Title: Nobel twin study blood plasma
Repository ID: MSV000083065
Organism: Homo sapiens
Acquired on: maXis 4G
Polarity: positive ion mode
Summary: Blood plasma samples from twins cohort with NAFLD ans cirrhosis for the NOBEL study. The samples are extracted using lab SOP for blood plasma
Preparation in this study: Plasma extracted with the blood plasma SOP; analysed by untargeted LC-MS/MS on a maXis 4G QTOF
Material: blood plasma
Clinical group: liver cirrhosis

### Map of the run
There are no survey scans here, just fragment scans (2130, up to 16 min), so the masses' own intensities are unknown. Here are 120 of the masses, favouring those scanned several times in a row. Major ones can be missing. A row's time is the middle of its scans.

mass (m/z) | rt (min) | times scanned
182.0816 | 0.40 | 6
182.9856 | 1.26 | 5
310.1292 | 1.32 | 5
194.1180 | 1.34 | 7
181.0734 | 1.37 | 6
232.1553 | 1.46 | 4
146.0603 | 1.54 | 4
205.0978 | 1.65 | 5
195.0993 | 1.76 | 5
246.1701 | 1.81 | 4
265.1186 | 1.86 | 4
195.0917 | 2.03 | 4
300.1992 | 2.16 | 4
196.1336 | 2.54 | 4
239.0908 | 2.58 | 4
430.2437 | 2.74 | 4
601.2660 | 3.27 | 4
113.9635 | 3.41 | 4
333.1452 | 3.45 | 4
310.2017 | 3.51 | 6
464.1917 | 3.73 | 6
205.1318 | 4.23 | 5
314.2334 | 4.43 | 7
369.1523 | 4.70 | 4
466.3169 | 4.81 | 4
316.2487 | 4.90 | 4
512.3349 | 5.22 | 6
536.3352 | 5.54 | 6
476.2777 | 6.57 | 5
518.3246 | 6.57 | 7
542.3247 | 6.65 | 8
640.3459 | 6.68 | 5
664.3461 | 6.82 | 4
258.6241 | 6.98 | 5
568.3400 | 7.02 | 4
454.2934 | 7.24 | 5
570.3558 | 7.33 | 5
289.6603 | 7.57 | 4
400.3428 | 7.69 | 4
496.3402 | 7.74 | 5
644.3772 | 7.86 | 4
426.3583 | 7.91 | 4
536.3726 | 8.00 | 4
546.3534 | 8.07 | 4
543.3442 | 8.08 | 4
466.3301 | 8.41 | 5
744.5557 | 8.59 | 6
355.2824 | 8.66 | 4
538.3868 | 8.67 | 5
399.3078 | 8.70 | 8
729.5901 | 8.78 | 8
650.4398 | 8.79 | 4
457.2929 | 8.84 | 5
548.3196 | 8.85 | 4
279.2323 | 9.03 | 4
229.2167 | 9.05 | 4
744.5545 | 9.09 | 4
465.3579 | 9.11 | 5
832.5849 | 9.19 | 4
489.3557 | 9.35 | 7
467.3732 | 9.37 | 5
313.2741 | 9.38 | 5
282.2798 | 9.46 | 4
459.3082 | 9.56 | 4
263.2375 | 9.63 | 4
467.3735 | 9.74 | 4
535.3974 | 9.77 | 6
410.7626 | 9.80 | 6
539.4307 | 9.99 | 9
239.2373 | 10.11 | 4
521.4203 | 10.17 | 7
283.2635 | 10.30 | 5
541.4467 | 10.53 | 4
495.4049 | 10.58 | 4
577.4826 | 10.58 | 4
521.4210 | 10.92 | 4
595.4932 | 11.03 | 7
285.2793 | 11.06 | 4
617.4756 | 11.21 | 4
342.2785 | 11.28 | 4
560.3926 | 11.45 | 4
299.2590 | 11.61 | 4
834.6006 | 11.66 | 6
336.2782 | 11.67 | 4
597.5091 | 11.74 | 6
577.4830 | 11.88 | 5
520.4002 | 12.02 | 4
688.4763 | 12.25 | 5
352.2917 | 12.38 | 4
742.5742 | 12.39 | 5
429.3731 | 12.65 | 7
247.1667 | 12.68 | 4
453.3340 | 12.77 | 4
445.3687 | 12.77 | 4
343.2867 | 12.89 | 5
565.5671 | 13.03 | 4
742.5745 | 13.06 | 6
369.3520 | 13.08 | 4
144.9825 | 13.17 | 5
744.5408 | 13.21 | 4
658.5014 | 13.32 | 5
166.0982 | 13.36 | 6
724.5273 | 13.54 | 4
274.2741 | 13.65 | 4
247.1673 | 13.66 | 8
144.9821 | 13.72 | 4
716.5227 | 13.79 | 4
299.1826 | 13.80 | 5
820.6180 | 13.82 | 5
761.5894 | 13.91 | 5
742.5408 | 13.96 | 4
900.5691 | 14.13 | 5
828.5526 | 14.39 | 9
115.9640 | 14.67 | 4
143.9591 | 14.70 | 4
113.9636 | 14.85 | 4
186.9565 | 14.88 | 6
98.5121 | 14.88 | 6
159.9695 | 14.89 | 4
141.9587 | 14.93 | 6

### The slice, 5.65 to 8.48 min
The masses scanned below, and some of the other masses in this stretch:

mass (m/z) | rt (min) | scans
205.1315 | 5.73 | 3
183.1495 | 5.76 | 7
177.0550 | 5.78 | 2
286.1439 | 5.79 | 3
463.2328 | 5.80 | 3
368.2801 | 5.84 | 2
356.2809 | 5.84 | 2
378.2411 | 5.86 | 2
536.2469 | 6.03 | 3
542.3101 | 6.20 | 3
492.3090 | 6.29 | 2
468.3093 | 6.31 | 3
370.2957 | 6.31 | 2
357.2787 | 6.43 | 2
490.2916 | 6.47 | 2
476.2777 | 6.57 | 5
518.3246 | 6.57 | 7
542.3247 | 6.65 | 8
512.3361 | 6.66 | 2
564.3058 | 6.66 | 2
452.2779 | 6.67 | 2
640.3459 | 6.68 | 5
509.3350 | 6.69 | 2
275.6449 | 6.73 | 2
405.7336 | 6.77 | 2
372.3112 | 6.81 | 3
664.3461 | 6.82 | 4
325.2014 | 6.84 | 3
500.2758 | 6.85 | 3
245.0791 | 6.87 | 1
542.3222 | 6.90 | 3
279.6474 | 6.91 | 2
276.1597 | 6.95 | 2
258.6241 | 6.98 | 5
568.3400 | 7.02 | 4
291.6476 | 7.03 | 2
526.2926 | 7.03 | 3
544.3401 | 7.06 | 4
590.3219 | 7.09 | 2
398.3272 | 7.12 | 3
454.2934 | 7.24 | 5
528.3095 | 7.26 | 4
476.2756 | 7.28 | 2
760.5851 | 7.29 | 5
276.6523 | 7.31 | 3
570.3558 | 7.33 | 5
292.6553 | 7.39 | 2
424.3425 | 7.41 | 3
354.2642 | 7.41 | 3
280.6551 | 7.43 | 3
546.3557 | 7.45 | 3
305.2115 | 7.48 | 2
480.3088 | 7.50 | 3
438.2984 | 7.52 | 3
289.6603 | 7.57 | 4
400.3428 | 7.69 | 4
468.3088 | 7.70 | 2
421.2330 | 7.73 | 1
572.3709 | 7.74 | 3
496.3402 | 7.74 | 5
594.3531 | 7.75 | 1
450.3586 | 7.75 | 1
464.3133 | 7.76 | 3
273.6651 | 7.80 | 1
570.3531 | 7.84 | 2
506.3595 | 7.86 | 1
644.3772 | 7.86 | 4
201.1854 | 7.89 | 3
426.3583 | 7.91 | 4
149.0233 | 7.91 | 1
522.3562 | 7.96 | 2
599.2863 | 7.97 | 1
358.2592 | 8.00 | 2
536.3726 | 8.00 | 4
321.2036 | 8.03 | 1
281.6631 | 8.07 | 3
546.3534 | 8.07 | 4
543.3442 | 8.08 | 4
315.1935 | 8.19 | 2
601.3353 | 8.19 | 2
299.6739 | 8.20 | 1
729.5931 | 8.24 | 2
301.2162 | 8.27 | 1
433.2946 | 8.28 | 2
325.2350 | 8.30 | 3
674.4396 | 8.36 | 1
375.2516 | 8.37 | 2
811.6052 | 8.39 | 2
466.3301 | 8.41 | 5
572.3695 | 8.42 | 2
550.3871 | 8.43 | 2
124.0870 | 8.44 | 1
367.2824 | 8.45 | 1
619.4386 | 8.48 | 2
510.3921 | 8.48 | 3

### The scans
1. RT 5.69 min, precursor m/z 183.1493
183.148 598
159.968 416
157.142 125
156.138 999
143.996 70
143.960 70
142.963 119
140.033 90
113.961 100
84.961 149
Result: Precursor loses HCN to 156.138. Low-mass fragments fit 156.138 C9H18NO+. No formula scored well. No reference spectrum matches.

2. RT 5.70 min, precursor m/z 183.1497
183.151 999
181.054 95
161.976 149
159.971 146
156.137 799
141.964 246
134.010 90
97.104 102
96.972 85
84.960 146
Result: Ion formula C10H19N2O+; adduct and structure open. This scan alone may not settle the call.

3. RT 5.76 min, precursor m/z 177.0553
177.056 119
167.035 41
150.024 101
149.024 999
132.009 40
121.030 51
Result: Ion formula C10H9O3+; adduct and structure open. This scan alone may not settle the call. Estimated probability 0.96.
Candidates for C10H10O4 [M+H-H2O]+, with the chance of each:
32% Monoethyl phthalate, CCOC(=O)c1ccccc1C(=O)O
68% other
Fragment ions:
m/z 177.056 C10H9O3+ precursor
m/z 149.024 C8H5O3+ (C2H4 lost)

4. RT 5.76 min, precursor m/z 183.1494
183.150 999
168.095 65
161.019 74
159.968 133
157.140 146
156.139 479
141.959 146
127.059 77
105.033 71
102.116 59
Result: Ion formula C10H19N2O+; adduct and structure open. This scan alone may not settle the call.

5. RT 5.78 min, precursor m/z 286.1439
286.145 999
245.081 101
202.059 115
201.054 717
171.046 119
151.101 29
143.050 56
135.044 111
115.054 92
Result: Ion formula C17H20NO3+; adduct and structure open. Estimated probability 0.98. Class: Benzodioxoles. This scan alone may not settle the call.
Fragment ions:
m/z 286.145 C17H20NO3+ precursor
m/z 201.054 C12H9O3+ (C5H11N lost)
m/z 143.050 C10H7O+ (C7H13NO2 lost)
m/z 135.044 C8H7O2+ (C9H13NO lost)
m/z 115.054 C9H7+ (C8H13NO3 lost)

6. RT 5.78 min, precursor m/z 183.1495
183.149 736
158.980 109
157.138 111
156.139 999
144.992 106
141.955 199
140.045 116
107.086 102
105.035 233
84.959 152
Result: Tentative composition C10H19N2O+. Estimated probability 0.56.
Fragment ions:
m/z 183.149 C10H19N2O+ precursor
m/z 156.139 C9H18NO+ (HCN lost)
m/z 107.086 C8H11+ (C2H8N2O lost)

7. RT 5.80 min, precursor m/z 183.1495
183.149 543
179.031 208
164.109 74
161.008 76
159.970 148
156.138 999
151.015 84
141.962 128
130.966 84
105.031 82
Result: Likely formula C10H18N2O ([M+H]+, ion C10H19N2O+). This scan alone may not settle the call. Estimated probability 0.92.
Fragment ions:
m/z 183.149 C10H19N2O+ precursor
m/z 156.138 C9H18NO+ (HCN lost)

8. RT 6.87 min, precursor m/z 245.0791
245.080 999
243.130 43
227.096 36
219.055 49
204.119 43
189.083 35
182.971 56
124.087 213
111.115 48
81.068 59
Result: Tentative composition C12H14NaO4+. Another ion of the same compound would help confirm this.

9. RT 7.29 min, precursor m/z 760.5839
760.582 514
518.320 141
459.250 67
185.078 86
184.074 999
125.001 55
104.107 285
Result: Probably PC 34:1, C42H82NO8P, as [M+H]+. Estimated probability 0.82.
Fragment ions:
m/z 760.582 C42H83NO8P+ precursor
m/z 184.074 C5H15NO4P+
m/z 104.107 C5H14NO+

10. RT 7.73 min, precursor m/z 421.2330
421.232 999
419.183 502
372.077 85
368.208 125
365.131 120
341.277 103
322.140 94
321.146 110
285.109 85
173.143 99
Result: Tentative composition C18H39NaO7P+. This scan alone may not settle the call.

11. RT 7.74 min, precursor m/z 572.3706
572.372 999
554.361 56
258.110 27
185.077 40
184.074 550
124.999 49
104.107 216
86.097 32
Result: lysophosphatidylcholine; LPC 22:4; C30H54NO7P; [M+H]+. Double-bond position and branching are not determined.
Fragment ions:
m/z 572.372 C30H55NO7P+ precursor
m/z 554.361 C30H53NO6P+ (H2O lost)
m/z 258.110 C8H21NO6P+
m/z 184.074 C5H15NO4P+
m/z 124.999 C2H6O4P+
m/z 104.107 C5H14NO+

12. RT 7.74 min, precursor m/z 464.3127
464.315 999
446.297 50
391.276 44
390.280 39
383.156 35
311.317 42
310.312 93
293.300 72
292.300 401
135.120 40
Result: Tentatively the lipid LPE O-18:2 (C23H46NO6P, [M+H]+). Estimated probability 0.56.
Fragment ions:
m/z 464.315 C23H47NO6P+ precursor
m/z 292.300 C20H38N+ (C3H9O6P lost)

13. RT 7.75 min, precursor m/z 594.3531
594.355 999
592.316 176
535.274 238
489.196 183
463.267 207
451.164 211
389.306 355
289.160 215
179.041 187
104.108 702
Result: Appears at about the same time as scan 11, and the two masses fit one molecule, C30H54NO7P, as [M+H]+ there and [M+Na]+ here. So this ion is probably C30H54NNaO7P+.

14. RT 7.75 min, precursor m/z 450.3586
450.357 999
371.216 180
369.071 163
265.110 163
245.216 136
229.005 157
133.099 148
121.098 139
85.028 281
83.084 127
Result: Tentative composition C27H48NO4+.

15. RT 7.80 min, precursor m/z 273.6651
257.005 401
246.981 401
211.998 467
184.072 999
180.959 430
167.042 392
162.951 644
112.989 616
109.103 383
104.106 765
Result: Likely inorganic or metal-containing ion. This scan alone may not settle the call. Estimated probability 0.71.

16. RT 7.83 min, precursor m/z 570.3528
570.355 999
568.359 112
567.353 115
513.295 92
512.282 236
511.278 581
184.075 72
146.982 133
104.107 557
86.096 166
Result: Tentatively the lipid LPC 20:2 (C28H54NO7P, [M+Na]+). Estimated probability 0.64.
Fragment ions:
m/z 570.355 C28H54NNaO7P+ precursor
m/z 513.295 C25H47NaO7P+ (C3H7N lost)
m/z 511.278 C25H45NaO7P+ (C3H9N lost)
m/z 184.075 C12H10NO+
m/z 146.982 C2H5NaO4P+
m/z 104.107 C5H14NO+
m/z 86.096 C5H12N+

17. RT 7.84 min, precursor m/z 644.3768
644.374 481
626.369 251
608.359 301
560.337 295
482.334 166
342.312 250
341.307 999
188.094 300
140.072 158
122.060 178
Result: Tentative composition C29H59NO12P+. Estimated probability 0.80.
Candidates for C29H58NO12P [M+H]+, with the chance of each:
22% CCCCCCCCCCCCCCCCCC(=O)OCC(O)COP(=O)(O)OCCNCC1(O)OCC(O)C(O)C1O
20% CCCCCCCCCCCCCCCCCC(=O)OC(CO)COP(=O)(O)OCCNCC1(O)OCC(O)C(O)C1O
58% other
Fragment ions:
m/z 644.374 C29H59NO12P+ precursor
m/z 626.369 C29H57NO11P+ (H2O lost)
m/z 608.359 C29H55NO10P+ (2 H2O lost)
m/z 560.337 C28H51NO8P+
m/z 482.334 C23H48NO9+ (C6H11O3P lost)
m/z 341.307 C24H39N+•
m/z 122.060 C7H8NO+

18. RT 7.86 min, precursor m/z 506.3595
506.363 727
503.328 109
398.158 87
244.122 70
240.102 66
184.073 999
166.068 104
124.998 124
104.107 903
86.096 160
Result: Tentatively the lipid LPC O-18:2 (C26H52NO6P, [M+H]+). This scan alone may not settle the call. Estimated probability 0.60.
Fragment ions:
m/z 506.363 C26H53NO6P+ precursor
m/z 184.073 C5H15NO4P+
m/z 104.107 C5H14NO+
m/z 86.096 C5H12N+

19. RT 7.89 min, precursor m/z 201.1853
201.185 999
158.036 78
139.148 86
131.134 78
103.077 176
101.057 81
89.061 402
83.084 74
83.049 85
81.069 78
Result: Likely formula C12H24O2 ([M+H]+, ion C12H25O2+).

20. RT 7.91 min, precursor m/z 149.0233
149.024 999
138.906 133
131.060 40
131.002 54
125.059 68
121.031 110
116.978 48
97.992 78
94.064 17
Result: Tentative composition C8H5O3+.

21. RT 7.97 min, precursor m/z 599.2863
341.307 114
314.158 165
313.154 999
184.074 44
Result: Likely formula C34H38N4O6 ([M+H]+, ion C34H39N4O6+). Estimated probability 0.91. Class: Tetrapyrroles and derivatives.
Candidates for C34H38N4O6 [M+H]+, with the chance of each:
21% C=CC1=C(C)C(=Cc2[nH]c(Cc3[nH]c(C=C4NC(=O)C(C)=C4C=C)c(C)c3CCC(=O)O)c(CCC(=O)OC)c2C)NC1=O
7% C=CC1=C(C)C(=Cc2[nH]c(Cc3[nH]c(C=C4NC(=O)C(C)=C4C=C)c(C)c3CCC(=O)OC)c(CCC(=O)O)c2C)NC1=O
7% C=CC1=C(C)C(=O)NC1=Cc1[nH]c(Cc2[nH]c(C=C3NC(=O)C(C)=C3C=C)c(C)c2CCC(=O)OC)c(CCC(=O)O)c1C
6% COc1cc(-c2ccc(N(C)CCN(C)c3ccc(-c4cc(OC)c(C(C)=O)c(OC)c4)nc3)cn2)cc(OC)c1C(C)=O
4% C=CC1=C(C)C(=Cc2[nH]c(Cc3[nH]c(C=C4NC(=O)C(C=C)=C4C)c(C)c3CCC(=O)OC)c(CCC(=O)O)c2C)NC1=O
55% other
Fragment ions:
m/z 313.154 C18H21N2O3+

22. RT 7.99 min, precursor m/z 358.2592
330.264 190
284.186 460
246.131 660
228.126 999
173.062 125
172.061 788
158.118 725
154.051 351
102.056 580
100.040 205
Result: Tentative composition C19H36NO5+. This scan alone may not settle the call.

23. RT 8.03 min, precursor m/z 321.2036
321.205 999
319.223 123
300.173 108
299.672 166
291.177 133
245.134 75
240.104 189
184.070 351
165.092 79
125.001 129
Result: No formula scored well. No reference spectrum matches.

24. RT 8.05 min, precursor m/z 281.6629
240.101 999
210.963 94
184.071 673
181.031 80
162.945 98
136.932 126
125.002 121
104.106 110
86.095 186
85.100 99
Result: No formula scored well. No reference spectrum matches.

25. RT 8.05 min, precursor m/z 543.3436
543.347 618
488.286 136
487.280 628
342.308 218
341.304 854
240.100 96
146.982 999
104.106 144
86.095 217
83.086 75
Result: Precursor loses C4H8 to 487.280. Low-mass fragments fit 83.086 C6H11+. No formula scored well. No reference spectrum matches.

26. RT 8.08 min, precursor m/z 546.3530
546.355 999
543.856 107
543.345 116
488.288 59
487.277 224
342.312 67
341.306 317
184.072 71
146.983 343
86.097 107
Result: Probably LPC 18:0, C26H54NO7P, as [M+Na]+. Estimated probability 0.72.
Fragment ions:
m/z 546.355 C26H54NNaO7P+ precursor
m/z 487.277 C23H45NaO7P+ (C3H9N lost)
m/z 341.306 C21H41O3+
m/z 146.983 C2H5NaO4P+
m/z 86.097 C5H12N+

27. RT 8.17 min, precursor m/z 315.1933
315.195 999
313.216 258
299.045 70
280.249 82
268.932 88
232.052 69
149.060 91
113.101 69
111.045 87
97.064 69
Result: Tentative composition C18H28NaO3+. Another ion of the same compound would help confirm this.

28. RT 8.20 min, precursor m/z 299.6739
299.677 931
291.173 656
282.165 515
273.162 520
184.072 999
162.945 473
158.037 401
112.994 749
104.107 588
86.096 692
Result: Low-mass fragments fit 86.096 C5H12N+. No formula scored well. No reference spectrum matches.

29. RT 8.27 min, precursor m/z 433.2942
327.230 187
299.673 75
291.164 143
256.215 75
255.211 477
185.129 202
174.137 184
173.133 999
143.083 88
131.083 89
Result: Tentative composition C26H41O5+. Estimated probability 0.77. Class: Prenol lipids.
Fragment ions:
m/z 255.211 C19H27+ (C7H14O5 lost)
m/z 173.133 C13H17+

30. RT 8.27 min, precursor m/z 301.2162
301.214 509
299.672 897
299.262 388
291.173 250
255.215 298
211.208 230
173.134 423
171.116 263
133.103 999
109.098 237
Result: No formula scored well. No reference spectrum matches.

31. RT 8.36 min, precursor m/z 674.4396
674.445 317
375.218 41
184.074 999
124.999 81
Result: Tentative composition C35H65NO9P+. Estimated probability 0.77. Class: Glycerophospholipids.
Fragment ions:
m/z 674.445 C35H65NO9P+ precursor
m/z 184.074 C5H15NO4P+

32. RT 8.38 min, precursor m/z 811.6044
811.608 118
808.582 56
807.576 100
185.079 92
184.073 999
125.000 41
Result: Lipid PC 38:4 (C46H84NO8P, [M+H]+); chains and positions are not fixed. What was isolated is the M+1 isotope of that ion. Estimated probability 0.91.

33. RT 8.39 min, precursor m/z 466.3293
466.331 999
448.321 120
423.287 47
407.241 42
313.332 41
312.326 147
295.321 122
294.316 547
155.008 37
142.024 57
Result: Tentatively the lipid LPE O-18:1 (C23H48NO6P, [M+H]+). This scan alone may not settle the call. Estimated probability 0.55.
Fragment ions:
m/z 466.331 C23H49NO6P+ precursor
m/z 448.321 C23H47NO5P+ (H2O lost)
m/z 423.287 C21H44O6P+ (C2H5N lost)
m/z 312.326 C20H42NO+ (C3H7O5P lost)
m/z 294.316 C20H40N+ (C3H9O6P lost)

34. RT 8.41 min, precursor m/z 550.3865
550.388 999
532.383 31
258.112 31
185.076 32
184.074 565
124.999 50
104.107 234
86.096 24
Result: LPC 20:1, C28H56NO7P, [M+H]+; lysophosphatidylcholine by its class-specific fragments.
Fragment ions:
m/z 550.388 C28H57NO7P+ precursor
m/z 184.074 C5H15NO4P+
m/z 124.999 C2H6O4P+
m/z 104.107 C5H14NO+
m/z 86.096 C5H12N+

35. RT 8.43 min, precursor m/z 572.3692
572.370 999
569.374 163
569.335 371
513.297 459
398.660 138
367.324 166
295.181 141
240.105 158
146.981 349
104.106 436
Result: Comes out with scan 34, and together they fit one molecule, C28H56NO7P, as [M+H]+ there and [M+Na]+ here. So this ion is probably C28H56NNaO7P+.

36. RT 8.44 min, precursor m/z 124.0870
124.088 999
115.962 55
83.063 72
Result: Ion formula C6H10N3+; adduct and structure open. This scan alone may not settle the call.

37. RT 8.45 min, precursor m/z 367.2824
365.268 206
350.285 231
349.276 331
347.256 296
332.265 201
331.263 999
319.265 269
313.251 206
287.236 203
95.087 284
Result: Tentative composition C20H40NaO4+.

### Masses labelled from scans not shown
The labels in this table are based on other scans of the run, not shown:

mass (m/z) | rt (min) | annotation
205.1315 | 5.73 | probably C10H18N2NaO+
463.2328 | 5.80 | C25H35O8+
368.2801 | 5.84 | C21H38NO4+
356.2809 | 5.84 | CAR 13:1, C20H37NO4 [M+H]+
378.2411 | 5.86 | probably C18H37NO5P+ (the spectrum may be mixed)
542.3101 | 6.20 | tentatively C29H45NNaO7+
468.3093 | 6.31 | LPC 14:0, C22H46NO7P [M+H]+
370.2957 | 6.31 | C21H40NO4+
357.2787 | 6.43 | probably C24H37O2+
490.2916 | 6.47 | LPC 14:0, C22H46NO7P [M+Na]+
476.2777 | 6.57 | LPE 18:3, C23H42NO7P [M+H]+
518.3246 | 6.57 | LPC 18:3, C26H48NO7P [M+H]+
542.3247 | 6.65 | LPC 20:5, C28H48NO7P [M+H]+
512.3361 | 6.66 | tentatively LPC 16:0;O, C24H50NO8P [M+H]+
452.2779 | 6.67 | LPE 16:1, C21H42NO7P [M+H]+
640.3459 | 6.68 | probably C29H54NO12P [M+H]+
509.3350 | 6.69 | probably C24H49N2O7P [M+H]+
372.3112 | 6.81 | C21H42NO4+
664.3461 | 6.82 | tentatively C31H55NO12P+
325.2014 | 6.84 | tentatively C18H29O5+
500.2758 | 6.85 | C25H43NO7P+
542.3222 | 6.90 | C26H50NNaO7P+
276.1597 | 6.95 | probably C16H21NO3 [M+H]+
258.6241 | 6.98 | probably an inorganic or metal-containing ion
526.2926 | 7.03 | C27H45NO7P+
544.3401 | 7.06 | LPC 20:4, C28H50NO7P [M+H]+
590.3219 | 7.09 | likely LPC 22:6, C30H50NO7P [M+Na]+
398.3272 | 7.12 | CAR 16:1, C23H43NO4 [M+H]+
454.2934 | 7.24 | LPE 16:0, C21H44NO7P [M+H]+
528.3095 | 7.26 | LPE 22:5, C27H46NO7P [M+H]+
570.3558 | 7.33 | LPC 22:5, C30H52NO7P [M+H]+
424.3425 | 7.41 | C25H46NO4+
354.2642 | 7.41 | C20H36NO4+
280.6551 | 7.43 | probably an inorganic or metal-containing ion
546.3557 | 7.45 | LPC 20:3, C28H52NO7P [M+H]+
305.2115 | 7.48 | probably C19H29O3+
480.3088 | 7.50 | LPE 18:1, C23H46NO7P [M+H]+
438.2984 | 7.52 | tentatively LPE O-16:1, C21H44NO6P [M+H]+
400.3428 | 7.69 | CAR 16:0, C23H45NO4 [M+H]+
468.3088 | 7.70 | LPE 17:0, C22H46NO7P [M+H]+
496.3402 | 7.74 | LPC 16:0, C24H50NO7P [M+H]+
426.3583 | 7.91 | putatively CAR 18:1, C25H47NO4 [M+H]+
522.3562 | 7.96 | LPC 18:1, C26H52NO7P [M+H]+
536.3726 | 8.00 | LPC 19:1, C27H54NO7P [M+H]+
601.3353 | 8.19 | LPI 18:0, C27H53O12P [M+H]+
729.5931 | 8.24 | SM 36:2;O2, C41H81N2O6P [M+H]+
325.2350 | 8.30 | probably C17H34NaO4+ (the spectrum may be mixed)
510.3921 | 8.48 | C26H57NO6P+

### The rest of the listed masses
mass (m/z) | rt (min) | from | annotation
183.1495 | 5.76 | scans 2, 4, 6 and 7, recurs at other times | probably C10H18N2O [M+H]+ (perhaps background, or a peak's tail)
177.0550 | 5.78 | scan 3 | probably C10H9O3+
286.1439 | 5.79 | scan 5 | probably C17H20NO3+
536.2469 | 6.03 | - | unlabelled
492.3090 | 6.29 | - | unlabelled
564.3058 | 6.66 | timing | probably [M+Na]+ of the molecule that gives 542.3247 (LPC 20:5)
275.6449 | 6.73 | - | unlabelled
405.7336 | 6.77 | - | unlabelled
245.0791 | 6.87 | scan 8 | tentatively C12H14NaO4+
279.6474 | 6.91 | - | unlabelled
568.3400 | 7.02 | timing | probably [M+H]+ of the molecule that gives 590.3219 (likely LPC 22:6)
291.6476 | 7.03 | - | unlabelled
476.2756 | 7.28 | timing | probably [M+Na]+ of the molecule that gives 454.2934 (LPE 16:0)
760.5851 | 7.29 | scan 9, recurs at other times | likely PC 34:1, C42H82NO8P [M+H]+ (perhaps background, or a peak's tail)
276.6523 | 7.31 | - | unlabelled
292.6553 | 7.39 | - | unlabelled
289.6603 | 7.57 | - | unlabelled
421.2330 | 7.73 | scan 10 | tentatively C18H39NaO7P+
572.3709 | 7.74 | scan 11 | LPC 22:4, C30H54NO7P [M+H]+
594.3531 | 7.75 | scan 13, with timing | probably [M+Na]+ of the molecule that gives 572.3709 (LPC 22:4)
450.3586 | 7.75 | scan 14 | tentatively C27H48NO4+
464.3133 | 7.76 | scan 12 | tentatively LPE O-18:2, C23H46NO6P [M+H]+
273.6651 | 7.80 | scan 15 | probably an inorganic or metal-containing ion
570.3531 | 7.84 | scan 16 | tentatively LPC 20:2, C28H54NO7P [M+Na]+
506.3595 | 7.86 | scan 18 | tentatively LPC O-18:2, C26H52NO6P [M+H]+
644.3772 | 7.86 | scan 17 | tentatively C29H59NO12P+
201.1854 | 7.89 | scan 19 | probably C12H24O2 [M+H]+
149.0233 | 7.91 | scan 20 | tentatively C8H5O3+
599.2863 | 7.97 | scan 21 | probably C34H38N4O6 [M+H]+
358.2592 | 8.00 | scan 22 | tentatively C19H36NO5+
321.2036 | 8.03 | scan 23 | unlabelled
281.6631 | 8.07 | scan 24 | unlabelled
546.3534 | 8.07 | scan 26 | likely LPC 18:0, C26H54NO7P [M+Na]+
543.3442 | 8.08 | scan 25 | unlabelled
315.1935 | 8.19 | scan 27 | tentatively C18H28NaO3+
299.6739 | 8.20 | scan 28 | unlabelled
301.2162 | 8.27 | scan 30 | unlabelled
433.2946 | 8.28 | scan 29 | tentatively C26H41O5+
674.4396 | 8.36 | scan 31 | tentatively C35H65NO9P+
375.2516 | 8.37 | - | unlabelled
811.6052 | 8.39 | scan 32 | perhaps an isotope peak of C46H85NO8P+
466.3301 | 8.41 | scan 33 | tentatively LPE O-18:1, C23H48NO6P [M+H]+
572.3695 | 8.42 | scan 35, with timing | probably [M+Na]+ of the molecule that gives 550.3871 (LPC 20:1)
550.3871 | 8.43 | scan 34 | LPC 20:1, C28H56NO7P [M+H]+
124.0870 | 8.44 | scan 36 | probably C6H10N3+
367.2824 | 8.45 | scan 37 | tentatively C20H40NaO4+
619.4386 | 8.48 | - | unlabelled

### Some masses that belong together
- At 6.65 min, 2 masses probably come from one molecule, LPC 20:5 (C28H48NO7P): 542.3247 [M+H]+ and 564.3058 [M+Na]+.
- At 7.09 min, 2 masses probably come from one molecule, likely LPC 22:6 (C30H50NO7P): 590.3219 [M+Na]+ and 568.3400 [M+H]+.
- At 7.24 min, 2 masses probably come from one molecule, LPE 16:0 (C21H44NO7P): 454.2934 [M+H]+ and 476.2756 [M+Na]+.
- At 7.74 min, 2 masses probably come from one molecule, LPC 22:4 (C30H54NO7P): 572.3709 [M+H]+ and 594.3531 [M+Na]+.
- At 8.43 min, 2 masses probably come from one molecule, LPC 20:1 (C28H56NO7P): 550.3871 [M+H]+ and 572.3695 [M+Na]+.